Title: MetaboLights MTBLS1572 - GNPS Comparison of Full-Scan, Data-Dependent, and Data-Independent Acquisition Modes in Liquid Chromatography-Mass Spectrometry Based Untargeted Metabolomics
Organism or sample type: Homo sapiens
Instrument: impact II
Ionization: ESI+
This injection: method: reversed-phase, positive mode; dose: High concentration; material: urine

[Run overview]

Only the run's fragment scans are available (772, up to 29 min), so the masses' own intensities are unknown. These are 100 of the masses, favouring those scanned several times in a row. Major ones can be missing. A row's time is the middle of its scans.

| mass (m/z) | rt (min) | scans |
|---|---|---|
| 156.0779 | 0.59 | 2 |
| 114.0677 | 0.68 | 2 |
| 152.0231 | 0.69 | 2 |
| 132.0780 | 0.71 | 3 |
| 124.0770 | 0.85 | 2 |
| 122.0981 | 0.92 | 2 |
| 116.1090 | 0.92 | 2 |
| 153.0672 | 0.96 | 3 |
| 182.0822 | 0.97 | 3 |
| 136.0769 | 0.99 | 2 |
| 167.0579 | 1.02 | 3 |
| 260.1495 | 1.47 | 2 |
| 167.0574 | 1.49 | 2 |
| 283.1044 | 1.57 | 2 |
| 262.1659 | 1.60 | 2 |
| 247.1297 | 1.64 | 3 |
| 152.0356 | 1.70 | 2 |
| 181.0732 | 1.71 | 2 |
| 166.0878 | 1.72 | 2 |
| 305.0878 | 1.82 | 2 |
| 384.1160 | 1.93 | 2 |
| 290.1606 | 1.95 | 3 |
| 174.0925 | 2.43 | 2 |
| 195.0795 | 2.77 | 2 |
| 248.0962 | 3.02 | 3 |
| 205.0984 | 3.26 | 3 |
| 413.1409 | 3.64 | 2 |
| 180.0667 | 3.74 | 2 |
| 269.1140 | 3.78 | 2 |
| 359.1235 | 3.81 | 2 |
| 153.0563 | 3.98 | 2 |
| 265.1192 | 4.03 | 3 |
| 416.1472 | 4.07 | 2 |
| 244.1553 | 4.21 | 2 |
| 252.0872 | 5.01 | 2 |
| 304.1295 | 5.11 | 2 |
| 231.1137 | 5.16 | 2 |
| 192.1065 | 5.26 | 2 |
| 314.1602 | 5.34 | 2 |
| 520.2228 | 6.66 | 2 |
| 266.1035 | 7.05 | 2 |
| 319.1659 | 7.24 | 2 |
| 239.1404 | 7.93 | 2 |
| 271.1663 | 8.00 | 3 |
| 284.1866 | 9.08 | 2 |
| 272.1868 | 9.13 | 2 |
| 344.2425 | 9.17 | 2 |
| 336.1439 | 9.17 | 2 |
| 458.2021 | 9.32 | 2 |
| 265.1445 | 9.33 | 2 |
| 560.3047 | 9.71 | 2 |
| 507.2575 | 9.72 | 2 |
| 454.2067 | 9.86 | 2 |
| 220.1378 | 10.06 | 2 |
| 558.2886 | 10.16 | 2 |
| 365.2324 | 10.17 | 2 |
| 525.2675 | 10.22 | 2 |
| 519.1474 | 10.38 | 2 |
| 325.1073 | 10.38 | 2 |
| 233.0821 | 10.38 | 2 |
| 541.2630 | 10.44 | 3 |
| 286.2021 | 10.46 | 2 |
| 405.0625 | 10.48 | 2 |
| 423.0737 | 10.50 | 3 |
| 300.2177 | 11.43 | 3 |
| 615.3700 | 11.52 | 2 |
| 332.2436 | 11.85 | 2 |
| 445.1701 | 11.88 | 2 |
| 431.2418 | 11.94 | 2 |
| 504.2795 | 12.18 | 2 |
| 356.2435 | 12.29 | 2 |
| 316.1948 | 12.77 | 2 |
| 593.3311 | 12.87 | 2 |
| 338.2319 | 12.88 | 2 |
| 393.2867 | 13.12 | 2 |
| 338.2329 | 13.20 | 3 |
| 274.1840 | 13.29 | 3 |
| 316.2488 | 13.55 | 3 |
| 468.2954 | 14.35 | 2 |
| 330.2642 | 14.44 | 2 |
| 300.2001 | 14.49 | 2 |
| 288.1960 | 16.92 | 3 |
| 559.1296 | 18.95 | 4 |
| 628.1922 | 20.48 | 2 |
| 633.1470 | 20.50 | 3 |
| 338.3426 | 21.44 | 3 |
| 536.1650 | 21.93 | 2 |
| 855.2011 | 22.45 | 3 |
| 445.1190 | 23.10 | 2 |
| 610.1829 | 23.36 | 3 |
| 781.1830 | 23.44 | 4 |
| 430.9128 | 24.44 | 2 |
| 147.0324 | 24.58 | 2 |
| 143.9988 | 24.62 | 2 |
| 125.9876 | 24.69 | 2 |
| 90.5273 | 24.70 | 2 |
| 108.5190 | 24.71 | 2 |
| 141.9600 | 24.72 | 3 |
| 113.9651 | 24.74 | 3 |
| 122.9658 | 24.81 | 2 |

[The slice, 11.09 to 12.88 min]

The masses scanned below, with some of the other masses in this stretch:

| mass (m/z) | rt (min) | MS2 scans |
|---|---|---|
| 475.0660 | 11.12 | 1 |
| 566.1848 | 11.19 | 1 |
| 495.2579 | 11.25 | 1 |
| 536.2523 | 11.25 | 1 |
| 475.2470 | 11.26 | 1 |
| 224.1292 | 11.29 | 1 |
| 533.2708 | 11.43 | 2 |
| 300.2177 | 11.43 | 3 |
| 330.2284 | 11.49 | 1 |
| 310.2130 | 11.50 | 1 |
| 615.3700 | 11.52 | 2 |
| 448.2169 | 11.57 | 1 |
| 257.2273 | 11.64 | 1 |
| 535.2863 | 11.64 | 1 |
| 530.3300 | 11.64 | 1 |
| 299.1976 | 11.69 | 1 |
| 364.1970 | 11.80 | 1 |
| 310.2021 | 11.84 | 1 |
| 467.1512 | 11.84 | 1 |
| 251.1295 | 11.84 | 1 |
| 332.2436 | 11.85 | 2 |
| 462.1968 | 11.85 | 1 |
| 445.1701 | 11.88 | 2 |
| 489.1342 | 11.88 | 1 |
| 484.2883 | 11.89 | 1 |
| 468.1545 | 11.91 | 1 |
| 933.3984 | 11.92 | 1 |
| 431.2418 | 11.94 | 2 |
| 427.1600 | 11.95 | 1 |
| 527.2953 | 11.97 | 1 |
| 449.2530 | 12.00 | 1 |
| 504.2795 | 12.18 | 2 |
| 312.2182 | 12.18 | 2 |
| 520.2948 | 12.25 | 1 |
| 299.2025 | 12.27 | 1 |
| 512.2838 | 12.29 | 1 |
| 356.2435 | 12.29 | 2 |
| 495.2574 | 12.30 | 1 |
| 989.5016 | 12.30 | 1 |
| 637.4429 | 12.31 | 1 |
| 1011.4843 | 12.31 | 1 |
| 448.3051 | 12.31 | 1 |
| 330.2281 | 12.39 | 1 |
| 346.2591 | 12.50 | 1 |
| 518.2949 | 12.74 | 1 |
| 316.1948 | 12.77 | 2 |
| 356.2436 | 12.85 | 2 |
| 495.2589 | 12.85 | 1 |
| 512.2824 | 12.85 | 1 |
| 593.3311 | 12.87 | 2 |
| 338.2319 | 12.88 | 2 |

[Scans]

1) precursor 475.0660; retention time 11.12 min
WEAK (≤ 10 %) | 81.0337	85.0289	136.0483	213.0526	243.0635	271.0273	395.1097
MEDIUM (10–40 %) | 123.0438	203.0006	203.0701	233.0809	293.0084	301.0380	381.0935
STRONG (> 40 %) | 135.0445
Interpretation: Ranked ion formulas (unconfirmed): C20H20NaO10S+ 0.21; C12H21N4O12P2+ 0.17. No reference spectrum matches.

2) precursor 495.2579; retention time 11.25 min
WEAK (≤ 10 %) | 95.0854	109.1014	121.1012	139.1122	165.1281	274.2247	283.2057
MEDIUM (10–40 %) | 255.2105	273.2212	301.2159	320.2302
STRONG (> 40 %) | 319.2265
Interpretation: Tentative composition C26H39O9+.
Assigned peaks: 95.0854 C7H11+ | 109.1014 C8H13+ | 121.1012 C9H13+ | 139.1122 C9H15O+ | 165.1281 C11H17O+ | 255.2105 C19H27+ | 273.2212 C19H29O+ | 283.2057 C20H27O+ | 301.2159 C20H29O2+ | 319.2265 C20H31O3+
Structure candidates for C26H38O9 [M+H]+, most likely first: 0.11 CC12CCC3C(CCC4C(C)(C(=O)OC5OC(C(=O)O)C(O)C(O)C5O)CCCC34C)(CC1=O)C2 (in silico) | 0.89 other

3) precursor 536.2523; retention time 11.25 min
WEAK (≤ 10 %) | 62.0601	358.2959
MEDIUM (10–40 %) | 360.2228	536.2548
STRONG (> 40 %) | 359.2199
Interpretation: Fragments with one fitting formula: 62.0601 C2H8NO+. Ranked ion formulas (unconfirmed): C24H42NO10S+ 0.09. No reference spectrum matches.

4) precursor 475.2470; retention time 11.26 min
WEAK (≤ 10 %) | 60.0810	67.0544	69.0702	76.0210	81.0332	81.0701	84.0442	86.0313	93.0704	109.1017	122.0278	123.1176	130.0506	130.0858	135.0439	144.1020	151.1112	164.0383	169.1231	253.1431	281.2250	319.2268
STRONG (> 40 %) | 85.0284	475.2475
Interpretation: C22H39N2O7S+; most likely C22H38N2O7S as [M+H]+. No structure assigned.
Assigned peaks: 60.0810 C3H10N+ | 67.0544 C5H7+ | 69.0702 C5H9+ | 76.0210 C2H6NS+ | 81.0332 C5H5O+ | 81.0701 C6H9+ | 84.0442 C4H6NO+ | 85.0284 C4H5O2+ | 93.0704 C7H9+ | 109.1017 C8H13+ | 122.0278 C3H8NO2S+ | 123.1176 C9H15+ | 130.0506 C5H8NO3+ | 130.0858 C6H12NO2+ | 135.0439 C8H7O2+ | 144.1020 C7H14NO2+ | 151.1112 C10H15O+ | 164.0383 C5H10NO3S+ | 169.1231 C10H17O2+ | 253.1431 C14H21O4+ | 475.2475 precursor
Structure candidates for C22H38N2O7S [M+H]+, most likely first: 0.15 CCCCCC=CC(CC(=O)OC(CC(=O)[O-])C[N+](C)(C)C)SCC(NC(C)=O)C(=O)O (in silico) | 0.85 other

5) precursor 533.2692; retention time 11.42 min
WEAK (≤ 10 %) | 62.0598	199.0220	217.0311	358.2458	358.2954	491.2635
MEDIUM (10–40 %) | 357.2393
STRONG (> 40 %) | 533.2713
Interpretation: C27H42NaO9+; most likely C27H42O9 as [M+Na]+. No structure assigned.
Assigned peaks: 357.2393 C21H34NaO3+ | 491.2635 C25H40NaO8+ (loss of C2H2O) | 533.2713 precursor
Structure candidates for C27H42O9 [M+Na]+, most likely first: 0.08 17alpha-hydroxypregnanolone glucuronide, CC(=O)C1(O)CCC2C3CCC4CC(OC5OC(C(=O)O)C(O)C(O)C5O)CCC4(C)C3CCC21C | 0.06 CC12CCC(O)CC1CCC1C2CCC2(C)C(C(=O)COC3OC(C(=O)O)C(O)C(O)C3O)CCC12 | 0.86 other

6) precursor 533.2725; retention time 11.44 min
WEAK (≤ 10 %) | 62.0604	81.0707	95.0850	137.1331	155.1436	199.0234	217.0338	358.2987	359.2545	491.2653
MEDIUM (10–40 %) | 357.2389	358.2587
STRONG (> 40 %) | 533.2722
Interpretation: C27H42NaO9+; most likely C27H42O9 as [M+Na]+. No structure assigned. Likely class: Steroids and steroid derivatives. This scan alone may not settle the call.
Assigned peaks: 81.0707 C6H9+ | 137.1331 C10H17+ | 155.1436 C10H19O+ | 357.2389 C21H34NaO3+ | 533.2722 precursor
Structure candidates for C27H42O9 [M+Na]+, most likely first: 0.06 17alpha-hydroxypregnanolone glucuronide, CC(=O)C1(O)CCC2C3CCC4CC(OC5OC(C(=O)O)C(O)C(O)C5O)CCC4(C)C3CCC21C | 0.05 CC12CCC(O)CC1CCC1C2CCC2(C)C(C(=O)COC3OC(C(=O)O)C(O)C(O)C3O)CCC12 | 0.89 other

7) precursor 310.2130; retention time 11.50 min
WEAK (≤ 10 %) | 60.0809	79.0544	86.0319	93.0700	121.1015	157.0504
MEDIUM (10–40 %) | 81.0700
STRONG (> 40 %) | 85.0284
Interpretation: Fragments with one fitting formula: 60.0809 C3H10N+. Ranked ion formulas (unconfirmed): C16H28N3O3+ 0.32. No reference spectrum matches.

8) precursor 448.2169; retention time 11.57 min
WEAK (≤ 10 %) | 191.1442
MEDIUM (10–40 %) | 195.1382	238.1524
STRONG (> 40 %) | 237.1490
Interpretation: C20H34NO10+; most likely C20H30O10 as [M+NH4]+. No structure assigned.
Assigned peaks: 191.1442 C13H19O+ | 195.1382 C12H19O2+ | 237.1490 C14H21O3+

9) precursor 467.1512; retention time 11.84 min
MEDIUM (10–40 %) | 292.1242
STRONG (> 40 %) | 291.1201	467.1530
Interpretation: Tentative composition C20H28NaO11+.
Assigned peaks: 291.1201 C14H20NaO5+ | 467.1530 precursor

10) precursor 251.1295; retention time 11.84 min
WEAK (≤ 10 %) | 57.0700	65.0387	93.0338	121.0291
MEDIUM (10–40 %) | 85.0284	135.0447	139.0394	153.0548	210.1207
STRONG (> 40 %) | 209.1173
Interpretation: C14H19O4+; most likely C14H18O4 as [M+H]+. No structure assigned.
Assigned peaks: 57.0700 C4H9+ | 65.0387 C5H5+ | 85.0284 C4H5O2+ | 93.0338 C6H5O+ | 121.0291 C7H5O2+ | 135.0447 C8H7O2+ | 139.0394 C7H7O3+ | 153.0548 C8H9O3+ (loss of C6H10O) | 209.1173 C12H17O3+ (loss of C2H2O)

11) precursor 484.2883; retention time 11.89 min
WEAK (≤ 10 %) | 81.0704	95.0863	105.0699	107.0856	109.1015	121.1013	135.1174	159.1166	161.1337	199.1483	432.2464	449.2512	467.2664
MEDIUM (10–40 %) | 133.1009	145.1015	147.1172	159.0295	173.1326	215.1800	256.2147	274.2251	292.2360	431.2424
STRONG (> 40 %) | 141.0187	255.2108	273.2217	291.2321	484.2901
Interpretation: Likely Androsterone glucuronide, CC12CCC3C(CCC4CC(OC5OC(C(=O)O)C(O)C(O)C5O)CCC43C)C1CCC2=O or a close isomer (C25H38O8, [M+NH4]+). Likely class: Steroids and steroid derivatives.
Assigned peaks: 81.0704 C6H9+ | 95.0863 C7H11+ | 105.0699 C8H9+ | 107.0856 C8H11+ | 109.1015 C8H13+ | 121.1013 C9H13+ | 133.1009 C10H13+ | 135.1174 C10H15+ | 141.0187 C6H5O4+ | 145.1015 C11H13+ | 147.1172 C11H15+ | 159.0295 C6H7O5+ | 159.1166 C12H15+ | 161.1337 C12H17+ | 173.1326 C13H17+ | 199.1483 C15H19+ | 215.1800 C16H23+ | 255.2108 C19H27+ | 273.2217 C19H29O+ | 291.2321 C19H31O2+ | 431.2424 C25H35O6+ (loss of 2 H2O + NH3) | 449.2512 C25H37O7+ (loss of H2O + NH3) | 467.2664 C25H39O8+ (loss of NH3) | 484.2901 precursor

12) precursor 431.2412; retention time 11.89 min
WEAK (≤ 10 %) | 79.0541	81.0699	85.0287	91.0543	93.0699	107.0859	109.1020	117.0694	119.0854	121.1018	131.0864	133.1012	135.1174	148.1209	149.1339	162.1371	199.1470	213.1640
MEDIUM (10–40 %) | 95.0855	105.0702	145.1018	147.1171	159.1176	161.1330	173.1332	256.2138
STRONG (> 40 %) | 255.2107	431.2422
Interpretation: Elutes with scan 11, and together they fit one molecule, C25H38O8, as [M+NH4]+ there and [M+H-2H2O]+ here. Likely Androsterone glucuronide, CC12CCC3C(CCC4CC(OC5OC(C(=O)O)C(O)C(O)C5O)CCC43C)C1CCC2=O or a close isomer (C25H38O8, [M+H-2H2O]+).
Assigned peaks: 79.0541 C6H7+ | 81.0699 C6H9+ | 85.0287 C4H5O2+ | 91.0543 C7H7+ | 93.0699 C7H9+ | 95.0855 C7H11+ | 105.0702 C8H9+ | 107.0859 C8H11+ | 109.1020 C8H13+ | 117.0694 C9H9+ | 119.0854 C9H11+ | 121.1018 C9H13+ | 131.0864 C10H11+ | 133.1012 C10H13+ | 135.1174 C10H15+ | 145.1018 C11H13+ | 147.1171 C11H15+ | 149.1339 C11H17+ | 159.1176 C12H15+ | 161.1330 C12H17+ | 173.1332 C13H17+ | 199.1470 C15H19+ | 213.1640 C16H21+ | 255.2107 C19H27+ | 431.2422 precursor

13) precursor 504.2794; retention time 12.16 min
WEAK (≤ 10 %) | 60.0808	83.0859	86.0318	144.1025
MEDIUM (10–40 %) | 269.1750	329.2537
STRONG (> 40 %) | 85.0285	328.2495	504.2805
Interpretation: Losses from the precursor: C6H8O6 to 328.2495. Fragments with one fitting formula: 60.0808 C3H10N+. Ranked ion formulas (unconfirmed): C28H42NO5S+ 0.16; C31H38NO5+ 0.09. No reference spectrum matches.

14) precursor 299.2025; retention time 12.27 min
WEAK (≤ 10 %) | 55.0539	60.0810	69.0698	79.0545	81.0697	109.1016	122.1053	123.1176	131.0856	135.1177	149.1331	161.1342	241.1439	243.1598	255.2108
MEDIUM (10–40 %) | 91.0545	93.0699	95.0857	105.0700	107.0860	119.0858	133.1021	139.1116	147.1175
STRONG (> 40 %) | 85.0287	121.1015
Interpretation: Tentative composition C20H27O2+.
Assigned peaks: 55.0539 C4H7+ | 69.0698 C5H9+ | 79.0545 C6H7+ | 81.0697 C6H9+ | 85.0287 C4H5O2+ | 91.0545 C7H7+ | 93.0699 C7H9+ | 95.0857 C7H11+ | 105.0700 C8H9+ | 107.0860 C8H11+ | 109.1016 C8H13+ | 119.0858 C9H11+ | 121.1015 C9H13+ | 123.1176 C9H15+ | 131.0856 C10H11+ | 133.1021 C10H13+ | 135.1177 C10H15+ | 139.1116 C9H15O+ | 147.1175 C11H15+ | 149.1331 C11H17+ | 161.1342 C12H17+ | 255.2108 C19H27+ (loss of CO2)
Structure candidates, most likely first: 0.05 hydroxyretinoate, CC(C=CC1=C(C)C(O)CCC1(C)C)=CC=CC(C)=CC(=O)O as [M+H-H2O]+ | 0.03 3,4-didehydroretinoic acid, CC(C=CC1=C(C)C=CCC1(C)C)=CC=CC(C)=CC(=O)O as [M+H]+ | 0.03 18-hydroxyretinoate, CC(C=CC1=C(CO)CCCC1(C)C)=CC=CC(C)=CC(=O)O as [M+H-H2O]+ | 0.89 other

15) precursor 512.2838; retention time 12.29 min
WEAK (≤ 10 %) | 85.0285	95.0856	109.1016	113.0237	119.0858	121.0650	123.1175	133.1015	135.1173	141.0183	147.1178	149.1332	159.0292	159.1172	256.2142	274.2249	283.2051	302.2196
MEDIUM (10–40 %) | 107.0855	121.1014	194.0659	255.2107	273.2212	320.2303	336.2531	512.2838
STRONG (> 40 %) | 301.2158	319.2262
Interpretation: C26H42NO9+; most likely C26H38O9 as [M+NH4]+. No structure assigned.
Assigned peaks: 85.0285 C4H5O2+ | 95.0856 C7H11+ | 107.0855 C8H11+ | 109.1016 C8H13+ | 113.0237 C5H5O3+ | 119.0858 C9H11+ | 121.0650 C8H9O+ | 121.1014 C9H13+ | 123.1175 C9H15+ | 133.1015 C10H13+ | 135.1173 C10H15+ | 141.0183 C6H5O4+ | 147.1178 C11H15+ | 149.1332 C11H17+ | 159.0292 C6H7O5+ | 159.1172 C12H15+ | 194.0659 C6H12NO6+ | 255.2107 C19H27+ | 273.2212 C19H29O+ | 283.2051 C20H27O+ | 301.2158 C20H29O2+ | 319.2262 C20H31O3+ | 336.2531 C20H34NO3+ | 512.2838 precursor

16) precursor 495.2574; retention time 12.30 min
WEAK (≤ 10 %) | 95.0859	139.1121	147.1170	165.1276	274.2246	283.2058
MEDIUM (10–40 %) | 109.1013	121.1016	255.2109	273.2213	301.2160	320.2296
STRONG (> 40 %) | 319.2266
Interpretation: Elutes with scan 15, and the two masses fit one molecule, C26H38O9, as [M+NH4]+ there and [M+H]+ here. The ion is then C26H39O9+.
Assigned peaks: 95.0859 C7H11+ | 109.1013 C8H13+ | 121.1016 C9H13+ | 139.1121 C9H15O+ | 147.1170 C11H15+ | 165.1276 C11H17O+ | 255.2109 C19H27+ | 273.2213 C19H29O+ | 283.2058 C20H27O+ | 301.2160 C20H29O2+ | 319.2266 C20H31O3+
Structure candidates for C26H38O9 [M+H]+, most likely first: 0.11 CC12CCC3C(CCC4C(C)(C(=O)OC5OC(C(=O)O)C(O)C(O)C5O)CCCC34C)(CC1=O)C2 (in silico) | 0.89 other

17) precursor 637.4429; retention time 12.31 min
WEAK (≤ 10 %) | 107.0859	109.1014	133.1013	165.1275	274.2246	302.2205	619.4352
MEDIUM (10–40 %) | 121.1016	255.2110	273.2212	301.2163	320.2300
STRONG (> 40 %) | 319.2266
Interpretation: Tentative composition C40H61O6+. This scan alone may not settle the call.
Assigned peaks: 107.0859 C8H11+ | 109.1014 C8H13+ | 121.1016 C9H13+ | 133.1013 C10H13+ | 165.1275 C11H17O+ | 255.2110 C19H27+ | 273.2212 C19H29O+ | 301.2163 C20H29O2+ | 319.2266 C20H31O3+ | 619.4352 C40H59O5+ (loss of H2O)

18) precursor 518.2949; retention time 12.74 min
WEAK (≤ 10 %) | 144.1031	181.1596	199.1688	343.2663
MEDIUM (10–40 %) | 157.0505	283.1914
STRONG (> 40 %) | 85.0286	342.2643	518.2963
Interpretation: Losses from the precursor: C6H8O6 to 342.2643. Ranked ion formulas (unconfirmed): C29H44NO5S+ 0.16. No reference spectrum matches.

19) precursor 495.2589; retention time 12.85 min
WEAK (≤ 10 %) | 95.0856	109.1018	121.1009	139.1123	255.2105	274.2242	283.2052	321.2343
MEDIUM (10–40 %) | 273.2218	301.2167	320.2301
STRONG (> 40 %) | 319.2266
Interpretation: Tentative composition C26H39O9+.
Assigned peaks: 95.0856 C7H11+ | 109.1018 C8H13+ | 121.1009 C9H13+ | 139.1123 C9H15O+ | 255.2105 C19H27+ | 273.2218 C19H29O+ | 283.2052 C20H27O+ | 301.2167 C20H29O2+ | 319.2266 C20H31O3+
Structure candidates for C26H38O9 [M+H]+, most likely first: 0.11 CC12CCC3C(CCC4C(C)(C(=O)OC5OC(C(=O)O)C(O)C(O)C5O)CCCC34C)(CC1=O)C2 (in silico) | 0.89 other

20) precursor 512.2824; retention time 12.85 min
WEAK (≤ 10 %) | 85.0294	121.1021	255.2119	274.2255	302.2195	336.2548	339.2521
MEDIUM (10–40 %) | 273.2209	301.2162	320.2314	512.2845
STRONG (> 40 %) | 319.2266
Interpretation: C26H42NO9+; most likely C26H38O9 as [M+NH4]+. No structure assigned.
Assigned peaks: 85.0294 C4H5O2+ | 121.1021 C9H13+ | 255.2119 C19H27+ | 273.2209 C19H29O+ | 301.2162 C20H29O2+ | 319.2266 C20H31O3+ | 336.2548 C20H34NO3+ | 339.2521 C20H35O4+ | 512.2845 precursor

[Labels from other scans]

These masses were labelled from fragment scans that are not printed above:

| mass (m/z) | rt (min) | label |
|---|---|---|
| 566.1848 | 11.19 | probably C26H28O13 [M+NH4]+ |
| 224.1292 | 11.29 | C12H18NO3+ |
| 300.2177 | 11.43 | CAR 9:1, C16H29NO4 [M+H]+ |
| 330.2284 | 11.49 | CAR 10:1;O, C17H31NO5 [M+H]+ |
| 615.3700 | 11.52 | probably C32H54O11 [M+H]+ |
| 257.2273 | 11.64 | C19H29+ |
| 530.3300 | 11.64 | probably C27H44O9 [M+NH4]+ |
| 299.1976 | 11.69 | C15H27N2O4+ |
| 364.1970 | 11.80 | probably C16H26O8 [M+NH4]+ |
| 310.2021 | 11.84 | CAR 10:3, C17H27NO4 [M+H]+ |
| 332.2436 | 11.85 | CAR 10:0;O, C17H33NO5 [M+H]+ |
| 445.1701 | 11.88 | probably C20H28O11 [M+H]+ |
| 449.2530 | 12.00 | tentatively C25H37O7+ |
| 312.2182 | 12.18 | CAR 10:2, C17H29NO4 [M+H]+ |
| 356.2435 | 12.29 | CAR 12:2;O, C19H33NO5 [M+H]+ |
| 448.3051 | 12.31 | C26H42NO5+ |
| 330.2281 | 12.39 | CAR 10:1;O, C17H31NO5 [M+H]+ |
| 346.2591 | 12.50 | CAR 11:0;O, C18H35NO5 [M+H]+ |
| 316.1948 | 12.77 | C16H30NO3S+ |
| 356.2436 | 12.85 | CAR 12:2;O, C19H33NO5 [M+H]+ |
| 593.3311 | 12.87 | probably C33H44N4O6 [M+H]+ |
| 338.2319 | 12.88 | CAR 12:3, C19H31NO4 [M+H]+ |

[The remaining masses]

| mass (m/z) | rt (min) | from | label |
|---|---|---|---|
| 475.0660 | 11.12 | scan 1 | no label |
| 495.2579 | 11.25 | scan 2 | tentatively C26H39O9+ |
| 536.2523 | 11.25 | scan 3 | no label |
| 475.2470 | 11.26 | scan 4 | probably C22H38N2O7S [M+H]+ |
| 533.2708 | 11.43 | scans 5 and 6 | probably C27H42O9 [M+Na]+ |
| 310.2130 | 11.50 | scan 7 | no label |
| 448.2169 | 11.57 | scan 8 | probably C20H30O10 [M+NH4]+ |
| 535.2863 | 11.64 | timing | probably [M+Na]+ of the molecule that gives 530.3300 (C27H44O9) |
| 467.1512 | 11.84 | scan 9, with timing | probably [M+Na]+ of the molecule that gives 445.1701 (C20H28O11) |
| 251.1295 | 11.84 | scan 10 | probably C14H18O4 [M+H]+ |
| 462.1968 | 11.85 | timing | probably [M+NH4]+ of the molecule that gives 445.1701 (C20H28O11) |
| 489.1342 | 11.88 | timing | probably [M+2Na-H]+ of the molecule that gives 445.1701 (C20H28O11) |
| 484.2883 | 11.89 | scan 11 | likely Androsterone glucuronide or an isomer, C25H38O8 [M+NH4]+ |
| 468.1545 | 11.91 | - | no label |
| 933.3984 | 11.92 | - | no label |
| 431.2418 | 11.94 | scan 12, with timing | probably [M+H-2H2O]+ of the molecule that gives 484.2883 (likely Androsterone glucuronide or an isomer) |
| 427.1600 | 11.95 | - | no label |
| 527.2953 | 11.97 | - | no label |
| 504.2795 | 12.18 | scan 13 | no label |
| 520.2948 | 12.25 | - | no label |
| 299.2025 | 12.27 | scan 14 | tentatively C20H27O2+ |
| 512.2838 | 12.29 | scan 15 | probably C26H38O9 [M+NH4]+ |
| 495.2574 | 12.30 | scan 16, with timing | probably [M+H]+ of the molecule that gives 512.2838 (C26H38O9) |
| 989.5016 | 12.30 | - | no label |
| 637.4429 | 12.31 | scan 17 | tentatively C40H61O6+ |
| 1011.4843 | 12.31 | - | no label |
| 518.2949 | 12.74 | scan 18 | no label |
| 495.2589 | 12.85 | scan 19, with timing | probably [M+H]+ of the molecule that gives 512.2824 (C26H38O9) |
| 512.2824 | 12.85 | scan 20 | probably C26H38O9 [M+NH4]+ |

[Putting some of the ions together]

- At 11.64 min, 2 masses probably come from one molecule, C27H44O9: 530.3300 [M+NH4]+ and 535.2863 [M+Na]+.
- At 11.88 min, 4 masses probably come from one molecule, C20H28O11: 445.1701 [M+H]+, 467.1512 [M+Na]+, 462.1968 [M+NH4]+ and 489.1342 [M+2Na-H]+.
- At 11.89 min, 2 masses probably come from one molecule, likely Androsterone glucuronide or an isomer (C25H38O8): 484.2883 [M+NH4]+ and 431.2418 [M+H-2H2O]+.
- At 12.29 min, 2 masses probably come from one molecule, C26H38O9: 512.2838 [M+NH4]+ and 495.2574 [M+H]+.
- At 12.85 min, 2 masses probably come from one molecule, C26H38O9: 512.2824 [M+NH4]+ and 495.2589 [M+H]+.